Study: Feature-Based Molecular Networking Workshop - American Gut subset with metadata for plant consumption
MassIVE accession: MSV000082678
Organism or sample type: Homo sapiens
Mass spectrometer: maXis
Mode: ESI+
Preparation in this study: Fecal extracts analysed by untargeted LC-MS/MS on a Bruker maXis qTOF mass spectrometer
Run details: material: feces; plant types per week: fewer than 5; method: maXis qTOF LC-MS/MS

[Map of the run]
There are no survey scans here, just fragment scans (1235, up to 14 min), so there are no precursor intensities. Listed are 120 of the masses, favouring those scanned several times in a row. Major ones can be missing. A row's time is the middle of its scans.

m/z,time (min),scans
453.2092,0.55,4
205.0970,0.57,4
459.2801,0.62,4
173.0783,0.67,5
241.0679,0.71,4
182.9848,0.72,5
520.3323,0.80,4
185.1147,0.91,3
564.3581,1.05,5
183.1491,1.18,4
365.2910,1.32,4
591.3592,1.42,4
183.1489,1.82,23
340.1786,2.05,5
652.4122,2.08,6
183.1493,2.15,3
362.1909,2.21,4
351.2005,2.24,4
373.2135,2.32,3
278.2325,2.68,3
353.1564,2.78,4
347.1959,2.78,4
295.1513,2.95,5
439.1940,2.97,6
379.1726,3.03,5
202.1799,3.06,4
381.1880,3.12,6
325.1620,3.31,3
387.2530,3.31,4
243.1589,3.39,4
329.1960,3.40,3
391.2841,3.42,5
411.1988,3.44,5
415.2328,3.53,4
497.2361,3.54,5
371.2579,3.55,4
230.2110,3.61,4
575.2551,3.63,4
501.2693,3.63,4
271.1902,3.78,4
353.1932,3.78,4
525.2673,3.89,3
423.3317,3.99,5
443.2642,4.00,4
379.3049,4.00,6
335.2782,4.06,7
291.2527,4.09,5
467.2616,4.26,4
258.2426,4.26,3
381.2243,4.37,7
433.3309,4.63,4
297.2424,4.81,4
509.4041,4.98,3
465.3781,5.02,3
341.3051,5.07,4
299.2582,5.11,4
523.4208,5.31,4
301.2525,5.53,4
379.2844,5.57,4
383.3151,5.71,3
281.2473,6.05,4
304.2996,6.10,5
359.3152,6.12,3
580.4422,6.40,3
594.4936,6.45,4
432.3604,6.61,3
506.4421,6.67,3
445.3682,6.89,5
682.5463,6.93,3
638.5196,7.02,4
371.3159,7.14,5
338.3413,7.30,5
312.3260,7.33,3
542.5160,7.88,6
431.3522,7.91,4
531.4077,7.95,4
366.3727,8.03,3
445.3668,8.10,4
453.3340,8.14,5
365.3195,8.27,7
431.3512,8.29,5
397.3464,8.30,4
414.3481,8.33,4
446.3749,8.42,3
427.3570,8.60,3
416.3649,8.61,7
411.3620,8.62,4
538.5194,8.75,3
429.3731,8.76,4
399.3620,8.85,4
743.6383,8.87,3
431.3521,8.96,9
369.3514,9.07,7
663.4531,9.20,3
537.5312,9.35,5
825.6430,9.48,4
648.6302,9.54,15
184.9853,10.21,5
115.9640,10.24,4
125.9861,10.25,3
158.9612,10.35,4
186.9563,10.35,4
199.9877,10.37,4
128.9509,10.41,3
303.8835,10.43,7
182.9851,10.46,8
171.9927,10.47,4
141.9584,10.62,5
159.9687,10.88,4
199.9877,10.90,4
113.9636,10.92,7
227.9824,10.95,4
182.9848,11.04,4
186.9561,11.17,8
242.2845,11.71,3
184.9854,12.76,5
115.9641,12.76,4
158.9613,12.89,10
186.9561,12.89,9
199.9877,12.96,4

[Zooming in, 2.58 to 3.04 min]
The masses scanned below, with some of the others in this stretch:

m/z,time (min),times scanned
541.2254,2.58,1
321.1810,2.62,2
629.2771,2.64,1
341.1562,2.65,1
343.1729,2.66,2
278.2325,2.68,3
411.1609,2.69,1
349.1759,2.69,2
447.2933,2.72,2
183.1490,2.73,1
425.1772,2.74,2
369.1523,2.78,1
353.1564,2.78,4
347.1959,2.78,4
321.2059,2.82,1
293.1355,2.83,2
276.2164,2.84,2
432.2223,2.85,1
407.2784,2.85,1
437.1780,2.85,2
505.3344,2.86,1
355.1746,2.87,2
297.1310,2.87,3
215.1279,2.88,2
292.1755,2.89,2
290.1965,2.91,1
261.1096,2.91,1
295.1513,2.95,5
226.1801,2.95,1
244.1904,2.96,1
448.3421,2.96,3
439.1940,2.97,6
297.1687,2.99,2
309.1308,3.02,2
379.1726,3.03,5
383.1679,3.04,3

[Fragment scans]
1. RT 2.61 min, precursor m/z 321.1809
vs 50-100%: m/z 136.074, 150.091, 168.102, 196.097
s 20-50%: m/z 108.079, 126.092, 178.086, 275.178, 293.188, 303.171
C17H25N2O4+; most likely C17H24N2O4 as [M+H]+. No structure assigned.
Peak assignments:
  126.092 C7H12NO+ (loss of C10H13NO3)
  150.091 C9H12NO+ (loss of C8H13NO3)
  168.102 C9H14NO2+ (loss of C8H11NO2)
  178.086 C10H12NO2+ (loss of C7H13NO2)
  196.097 C10H14NO3+ (loss of C7H11NO)
  303.171 C17H23N2O3+ (loss of H2O)

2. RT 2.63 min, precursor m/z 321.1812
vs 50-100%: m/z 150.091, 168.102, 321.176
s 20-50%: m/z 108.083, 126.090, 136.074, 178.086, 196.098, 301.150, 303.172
Losses from the precursor: H2O to 303.172. Small ions: 150.091 C9H12NO+.

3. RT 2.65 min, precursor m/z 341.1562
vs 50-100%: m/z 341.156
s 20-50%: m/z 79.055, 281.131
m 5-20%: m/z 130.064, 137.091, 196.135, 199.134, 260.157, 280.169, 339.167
No annotation.

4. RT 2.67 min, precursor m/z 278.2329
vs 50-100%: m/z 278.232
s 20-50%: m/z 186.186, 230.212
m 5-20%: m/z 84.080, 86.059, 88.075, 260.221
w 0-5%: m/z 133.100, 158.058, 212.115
Tentative composition C14H32NO4+. This scan alone may not settle the call.
Possible structures for C14H31NO4 [M+H]+ (probability):
  3-[2,3-dihydroxypropyl(octyl)amino]propane-1,2-diol, CCCCCCCCN(CC(O)CO)CC(O)CO (0.16)
  CCCCCCCC[N+]([O-])(CCO)CCOCCO (in silico) (0.10)
  not listed (0.74)
Peak assignments:
  84.080 C5H10N+
  88.075 C4H10NO+ (loss of C10H22O3)
  186.186 C11H24NO+ (loss of C3H8O3)
  230.212 C13H28NO2+ (loss of CH4O2)
  278.232 precursor

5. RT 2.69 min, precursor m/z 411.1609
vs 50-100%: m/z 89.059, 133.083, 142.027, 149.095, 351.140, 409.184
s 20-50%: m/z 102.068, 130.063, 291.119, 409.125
Losses from the precursor: C2H4O2 to 351.140.

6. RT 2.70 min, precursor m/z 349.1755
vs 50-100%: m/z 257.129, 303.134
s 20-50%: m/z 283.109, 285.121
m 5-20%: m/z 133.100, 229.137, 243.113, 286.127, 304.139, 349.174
Losses from the precursor: C2H6O to 303.134.

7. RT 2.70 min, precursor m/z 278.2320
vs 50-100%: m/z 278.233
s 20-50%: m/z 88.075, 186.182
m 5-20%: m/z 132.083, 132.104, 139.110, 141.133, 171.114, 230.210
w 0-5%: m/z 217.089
Composition C14H32NO4+; not identified further. This scan alone may not settle the call.

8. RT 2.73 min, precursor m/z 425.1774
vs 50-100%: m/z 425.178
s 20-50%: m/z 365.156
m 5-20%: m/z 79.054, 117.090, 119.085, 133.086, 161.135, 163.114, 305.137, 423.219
Losses from the precursor: C2H4O2 to 365.156. Small ions: 133.086 C6H13O3+, 119.085 C9H11+, 79.054 C6H7+. Commonly read as 133.086 (polyethylene glycol unit), though other structures fit.

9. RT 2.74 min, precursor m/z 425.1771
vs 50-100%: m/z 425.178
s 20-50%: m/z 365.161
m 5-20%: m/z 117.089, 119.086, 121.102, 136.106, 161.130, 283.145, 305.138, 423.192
Small ions: 121.102 C9H13+, 119.086 C9H11+.

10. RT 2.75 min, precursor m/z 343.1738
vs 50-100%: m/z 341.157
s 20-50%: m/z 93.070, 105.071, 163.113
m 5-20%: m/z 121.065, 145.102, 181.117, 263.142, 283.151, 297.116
Small ions: 121.065 C8H9O+, 93.070 C7H9+.

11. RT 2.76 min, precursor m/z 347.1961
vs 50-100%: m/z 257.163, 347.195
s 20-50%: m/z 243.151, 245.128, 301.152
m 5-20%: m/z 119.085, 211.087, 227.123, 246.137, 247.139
No annotation.

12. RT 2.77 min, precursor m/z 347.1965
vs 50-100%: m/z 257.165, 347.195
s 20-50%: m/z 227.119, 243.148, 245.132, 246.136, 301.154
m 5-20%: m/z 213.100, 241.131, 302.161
Ranked ion formulas (unconfirmed): C19H27N2O4+ 0.12.

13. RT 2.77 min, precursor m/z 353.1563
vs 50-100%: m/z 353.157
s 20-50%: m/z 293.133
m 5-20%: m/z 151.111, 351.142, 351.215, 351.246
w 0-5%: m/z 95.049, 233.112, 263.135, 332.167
Tentative composition C16H26NaO7+.

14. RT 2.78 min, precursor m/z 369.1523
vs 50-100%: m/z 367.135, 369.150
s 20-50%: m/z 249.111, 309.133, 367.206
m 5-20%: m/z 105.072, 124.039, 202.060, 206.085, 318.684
Small ions: 124.039 C6H6NO2+.

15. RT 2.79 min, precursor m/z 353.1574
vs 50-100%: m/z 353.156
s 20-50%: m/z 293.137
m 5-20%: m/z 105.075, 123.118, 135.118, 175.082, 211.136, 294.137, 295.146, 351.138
Tentative composition C16H26NaO7+. This scan alone may not settle the call.

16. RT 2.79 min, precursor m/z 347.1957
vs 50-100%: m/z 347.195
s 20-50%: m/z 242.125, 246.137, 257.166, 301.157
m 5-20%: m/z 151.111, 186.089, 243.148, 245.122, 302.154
Not annotated.

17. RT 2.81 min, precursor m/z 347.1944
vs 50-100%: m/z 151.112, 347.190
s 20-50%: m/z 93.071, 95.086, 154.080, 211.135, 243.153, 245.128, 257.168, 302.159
Small ions: 151.112 C10H15O+, 95.086 C7H11+.

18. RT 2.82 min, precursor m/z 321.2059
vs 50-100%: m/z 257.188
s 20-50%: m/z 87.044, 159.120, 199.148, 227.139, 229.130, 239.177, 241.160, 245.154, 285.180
Tentative composition C19H29O4+. Some main peaks are unassigned, so the spectrum may be mixed.

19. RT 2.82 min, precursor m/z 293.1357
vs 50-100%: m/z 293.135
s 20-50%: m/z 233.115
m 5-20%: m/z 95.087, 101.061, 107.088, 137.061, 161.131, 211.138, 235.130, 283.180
Tentative composition C14H22NaO5+.

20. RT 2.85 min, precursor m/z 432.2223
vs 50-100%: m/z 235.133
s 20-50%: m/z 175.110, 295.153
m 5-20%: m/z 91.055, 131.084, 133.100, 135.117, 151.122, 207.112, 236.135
Tentative composition C20H34NO9+.
Peak assignments:
  91.055 C7H7+
  135.117 C10H15+
  235.133 C14H19O3+ (loss of C6H15NO6)
  295.153 C16H23O5+ (loss of C4H11NO4)

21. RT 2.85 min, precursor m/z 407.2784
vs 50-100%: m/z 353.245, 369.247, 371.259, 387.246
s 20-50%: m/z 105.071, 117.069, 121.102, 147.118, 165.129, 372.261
Composition C24H39O5+; not identified further. Some main peaks are unassigned, so the spectrum may be mixed.

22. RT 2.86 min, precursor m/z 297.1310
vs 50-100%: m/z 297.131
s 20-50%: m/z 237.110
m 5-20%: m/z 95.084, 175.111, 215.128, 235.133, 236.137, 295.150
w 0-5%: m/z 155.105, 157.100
Tentative composition C13H22NaO6+.

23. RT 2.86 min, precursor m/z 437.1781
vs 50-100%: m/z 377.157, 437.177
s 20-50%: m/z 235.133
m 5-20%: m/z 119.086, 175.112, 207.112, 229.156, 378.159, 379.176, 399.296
C20H30NaO9+; most likely C20H30O9 as [M+Na]+. No structure assigned. Class: Carboxylic acids and derivatives.
Possible structures for C20H30O9 [M+Na]+ (probability):
  C=C(CCOC(C)=O)CC1CC(OC(C)=O)C(OC(C)=O)C(CCOC(C)=O)O1 (0.11)
  CC(=O)OC(C)CC(CC(CC1CC2CC(CC(=O)O2)O1)OC(C)=O)OC(C)=O (in silico) (0.09)
  CC(=O)OC(C)CC(CC(CC1CC(OC(C)=O)C=CO1)OC(C)=O)OC(C)=O (in silico) (0.05)
  C=CC(CC(COC(C)=O)OC(C)=O)OC(C=C)CC(COC(C)=O)OC(C)=O (0.04)
  not listed (0.71)
Peak assignments:
  119.086 C9H11+
  175.112 C12H15O+
  229.156 C14H22NaO+
  235.133 C14H19O3+
  377.157 C18H26NaO7+ (loss of C2H4O2)
  379.176 C20H27O7+
  437.177 precursor

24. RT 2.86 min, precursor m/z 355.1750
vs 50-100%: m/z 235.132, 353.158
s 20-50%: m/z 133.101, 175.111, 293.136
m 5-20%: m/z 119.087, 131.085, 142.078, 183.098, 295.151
Losses from the precursor: C6H12O6 to 175.111. Small ions: 133.101 C10H13+, 131.085 C10H11+.

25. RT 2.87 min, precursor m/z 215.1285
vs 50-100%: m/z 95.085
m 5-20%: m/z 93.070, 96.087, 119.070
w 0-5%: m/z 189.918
C11H19O4+; most likely C11H18O4 as [M+H]+. No structure assigned.
Possible structures for C11H18O4 [M+H]+ (probability):
  [2-(acetyloxymethyl)cyclopentyl]methyl acetate, CC(=O)OCC1CCCC1COC(C)=O (0.10)
  [1-(acetyloxymethyl)cyclopentyl]methyl acetate, CC(=O)OCC1(COC(C)=O)CCCC1 (0.06)
  [(1R,2R)-2-acetyloxycycloheptyl] acetate, CC(=O)OC1CCCCCC1OC(C)=O (0.03)
  not listed (0.81)
Peak assignments:
  93.070 C7H9+ (loss of C4H10O4)
  95.085 C7H11+ (loss of C4H8O4)
  119.070 C5H11O3+ (loss of C6H8O)

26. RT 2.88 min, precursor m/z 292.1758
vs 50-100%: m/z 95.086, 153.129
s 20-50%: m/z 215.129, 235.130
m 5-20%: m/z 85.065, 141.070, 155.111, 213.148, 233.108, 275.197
Small ions: 85.065 C5H9O+.

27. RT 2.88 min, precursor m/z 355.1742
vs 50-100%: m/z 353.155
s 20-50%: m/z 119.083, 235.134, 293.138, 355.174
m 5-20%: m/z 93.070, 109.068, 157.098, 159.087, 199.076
Small ions: 93.070 C7H9+.

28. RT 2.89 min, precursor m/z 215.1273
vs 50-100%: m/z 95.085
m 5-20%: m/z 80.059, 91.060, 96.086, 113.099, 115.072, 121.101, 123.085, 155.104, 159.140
C11H19O4+; most likely C11H18O4 as [M+H]+. No structure assigned. This scan alone may not settle the call.
Possible structures for C11H18O4 [M+H]+ (probability):
  [2-(acetyloxymethyl)cyclopentyl]methyl acetate, CC(=O)OCC1CCCC1COC(C)=O (0.09)
  [1-(acetyloxymethyl)cyclopentyl]methyl acetate, CC(=O)OCC1(COC(C)=O)CCCC1 (0.05)
  [(1R,2R)-2-acetyloxycycloheptyl] acetate, CC(=O)OC1CCCCCC1OC(C)=O (0.03)
  not listed (0.83)
Peak assignments:
  95.085 C7H11+ (loss of C4H8O4)
  121.101 C9H13+ (loss of C2H6O4)

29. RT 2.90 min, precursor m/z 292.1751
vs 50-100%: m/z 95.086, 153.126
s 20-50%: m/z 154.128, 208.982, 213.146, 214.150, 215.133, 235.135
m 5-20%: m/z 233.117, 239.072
Small ions: 95.086 C7H11+.

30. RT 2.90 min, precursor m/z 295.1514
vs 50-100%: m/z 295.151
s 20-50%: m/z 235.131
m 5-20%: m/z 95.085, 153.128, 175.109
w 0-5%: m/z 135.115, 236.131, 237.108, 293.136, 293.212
C14H24NaO5+; most likely C14H24O5 as [M+Na]+. No structure assigned.
Possible structures for C14H24O5 [M+Na]+ (probability):
  CC(=O)OC1CC(C(C)(C)O)C(OC(C)=O)CC1C (0.32)
  CC(=O)OCC(C)C1OCC(OC(C)=O)C(C)C1C (0.05)
  CCC1(C(C)C)OC(OC(C)=O)C(OC(C)=O)C1C (0.05)
  [(3R,4S)-2-acetyloxy-4,5,5-triethyloxolan-3-yl] acetate, CCC1C(OC(C)=O)C(OC(C)=O)OC1(CC)CC (0.04)
  not listed (0.54)
Peak assignments:
  95.085 C7H11+
  153.128 C10H17O+ (loss of C4H7NaO4)
  175.109 C10H16NaO+ (loss of C4H8O4)
  235.131 C12H20NaO3+ (loss of C2H4O2)
  295.151 precursor

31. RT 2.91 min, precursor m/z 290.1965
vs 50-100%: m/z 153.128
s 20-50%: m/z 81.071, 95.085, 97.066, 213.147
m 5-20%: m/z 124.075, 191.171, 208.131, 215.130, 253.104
Comes out with scan 30, and the two masses fit one molecule, C14H24O5, as [M+Na]+ there and [M+NH4]+ here. The ion is then C14H28NO5+.
Peak assignments:
  81.071 C6H9+
  95.085 C7H11+ (loss of C7H17NO5)
  97.066 C6H9O+ (loss of C8H19NO4)
  153.128 C10H17O+ (loss of C4H11NO4)

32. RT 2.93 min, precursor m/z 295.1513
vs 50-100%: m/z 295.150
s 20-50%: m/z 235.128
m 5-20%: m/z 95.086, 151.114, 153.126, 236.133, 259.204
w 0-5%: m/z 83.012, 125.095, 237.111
Small ions: 83.012 C4H3O2+.

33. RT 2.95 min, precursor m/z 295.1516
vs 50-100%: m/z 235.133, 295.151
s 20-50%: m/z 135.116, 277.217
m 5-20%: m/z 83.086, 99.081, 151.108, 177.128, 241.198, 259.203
Composition C14H24NaO5+; not identified further. This scan alone may not settle the call.

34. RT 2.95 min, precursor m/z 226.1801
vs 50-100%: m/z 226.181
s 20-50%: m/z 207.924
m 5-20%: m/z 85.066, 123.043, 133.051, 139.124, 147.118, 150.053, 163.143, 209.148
Tentative composition C13H24NO2+. Some main peaks are unassigned, so the spectrum may be mixed.

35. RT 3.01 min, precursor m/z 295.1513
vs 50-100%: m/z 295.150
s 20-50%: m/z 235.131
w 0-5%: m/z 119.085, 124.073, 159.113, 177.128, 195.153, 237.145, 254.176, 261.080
Tentative composition C14H24NaO5+.
Peak assignments:
  119.085 C9H11+
  235.131 C12H20NaO3+ (loss of C2H4O2)
  237.145 C12H22NaO3+ (loss of C2H2O2)
  295.150 precursor

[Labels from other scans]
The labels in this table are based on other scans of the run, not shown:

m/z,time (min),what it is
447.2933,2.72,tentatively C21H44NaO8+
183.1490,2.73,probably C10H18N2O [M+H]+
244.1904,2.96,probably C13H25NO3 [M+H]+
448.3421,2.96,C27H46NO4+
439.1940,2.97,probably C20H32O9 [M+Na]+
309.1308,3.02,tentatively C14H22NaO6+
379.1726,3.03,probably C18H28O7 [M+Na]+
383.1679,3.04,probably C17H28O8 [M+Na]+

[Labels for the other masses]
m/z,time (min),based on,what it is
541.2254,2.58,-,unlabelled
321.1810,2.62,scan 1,probably C17H24N2O4 [M+H]+
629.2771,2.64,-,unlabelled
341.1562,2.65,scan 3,unlabelled
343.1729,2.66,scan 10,unlabelled
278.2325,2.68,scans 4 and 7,tentatively C14H32NO4+
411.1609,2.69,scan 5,unlabelled
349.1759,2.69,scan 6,unlabelled
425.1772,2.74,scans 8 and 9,unlabelled
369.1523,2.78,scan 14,unlabelled
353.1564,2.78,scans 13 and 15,tentatively C16H26NaO7+
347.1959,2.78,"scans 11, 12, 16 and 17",unlabelled
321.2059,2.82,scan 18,tentatively C19H29O4+ (the spectrum may be mixed)
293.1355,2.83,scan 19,tentatively C14H22NaO5+
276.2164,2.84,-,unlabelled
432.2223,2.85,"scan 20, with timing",probably [M+NH4]+ of the molecule that gives 437.1780 (C20H30O9)
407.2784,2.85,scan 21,probably C24H39O5+ (the spectrum may be mixed)
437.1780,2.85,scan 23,probably C20H30O9 [M+Na]+
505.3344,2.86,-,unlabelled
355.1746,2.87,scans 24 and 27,unlabelled
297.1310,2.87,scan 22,tentatively C13H22NaO6+
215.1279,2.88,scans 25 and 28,probably C11H18O4 [M+H]+
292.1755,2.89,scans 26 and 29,unlabelled
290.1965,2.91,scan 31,probably C14H24O5 [M+NH4]+
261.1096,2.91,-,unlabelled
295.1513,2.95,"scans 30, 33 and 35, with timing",probably [M+Na]+ of the molecule that gives 290.1965 (C14H24O5)
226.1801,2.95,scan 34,tentatively C13H24NO2+ (the spectrum may be mixed)
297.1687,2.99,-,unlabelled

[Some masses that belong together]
- At 2.85 min, 2 masses probably come from one molecule, C20H30O9: 437.1780 [M+Na]+ and 432.2223 [M+NH4]+.
- At 2.91 min, 2 masses probably come from one molecule, C14H24O5: 290.1965 [M+NH4]+ and 295.1513 [M+Na]+.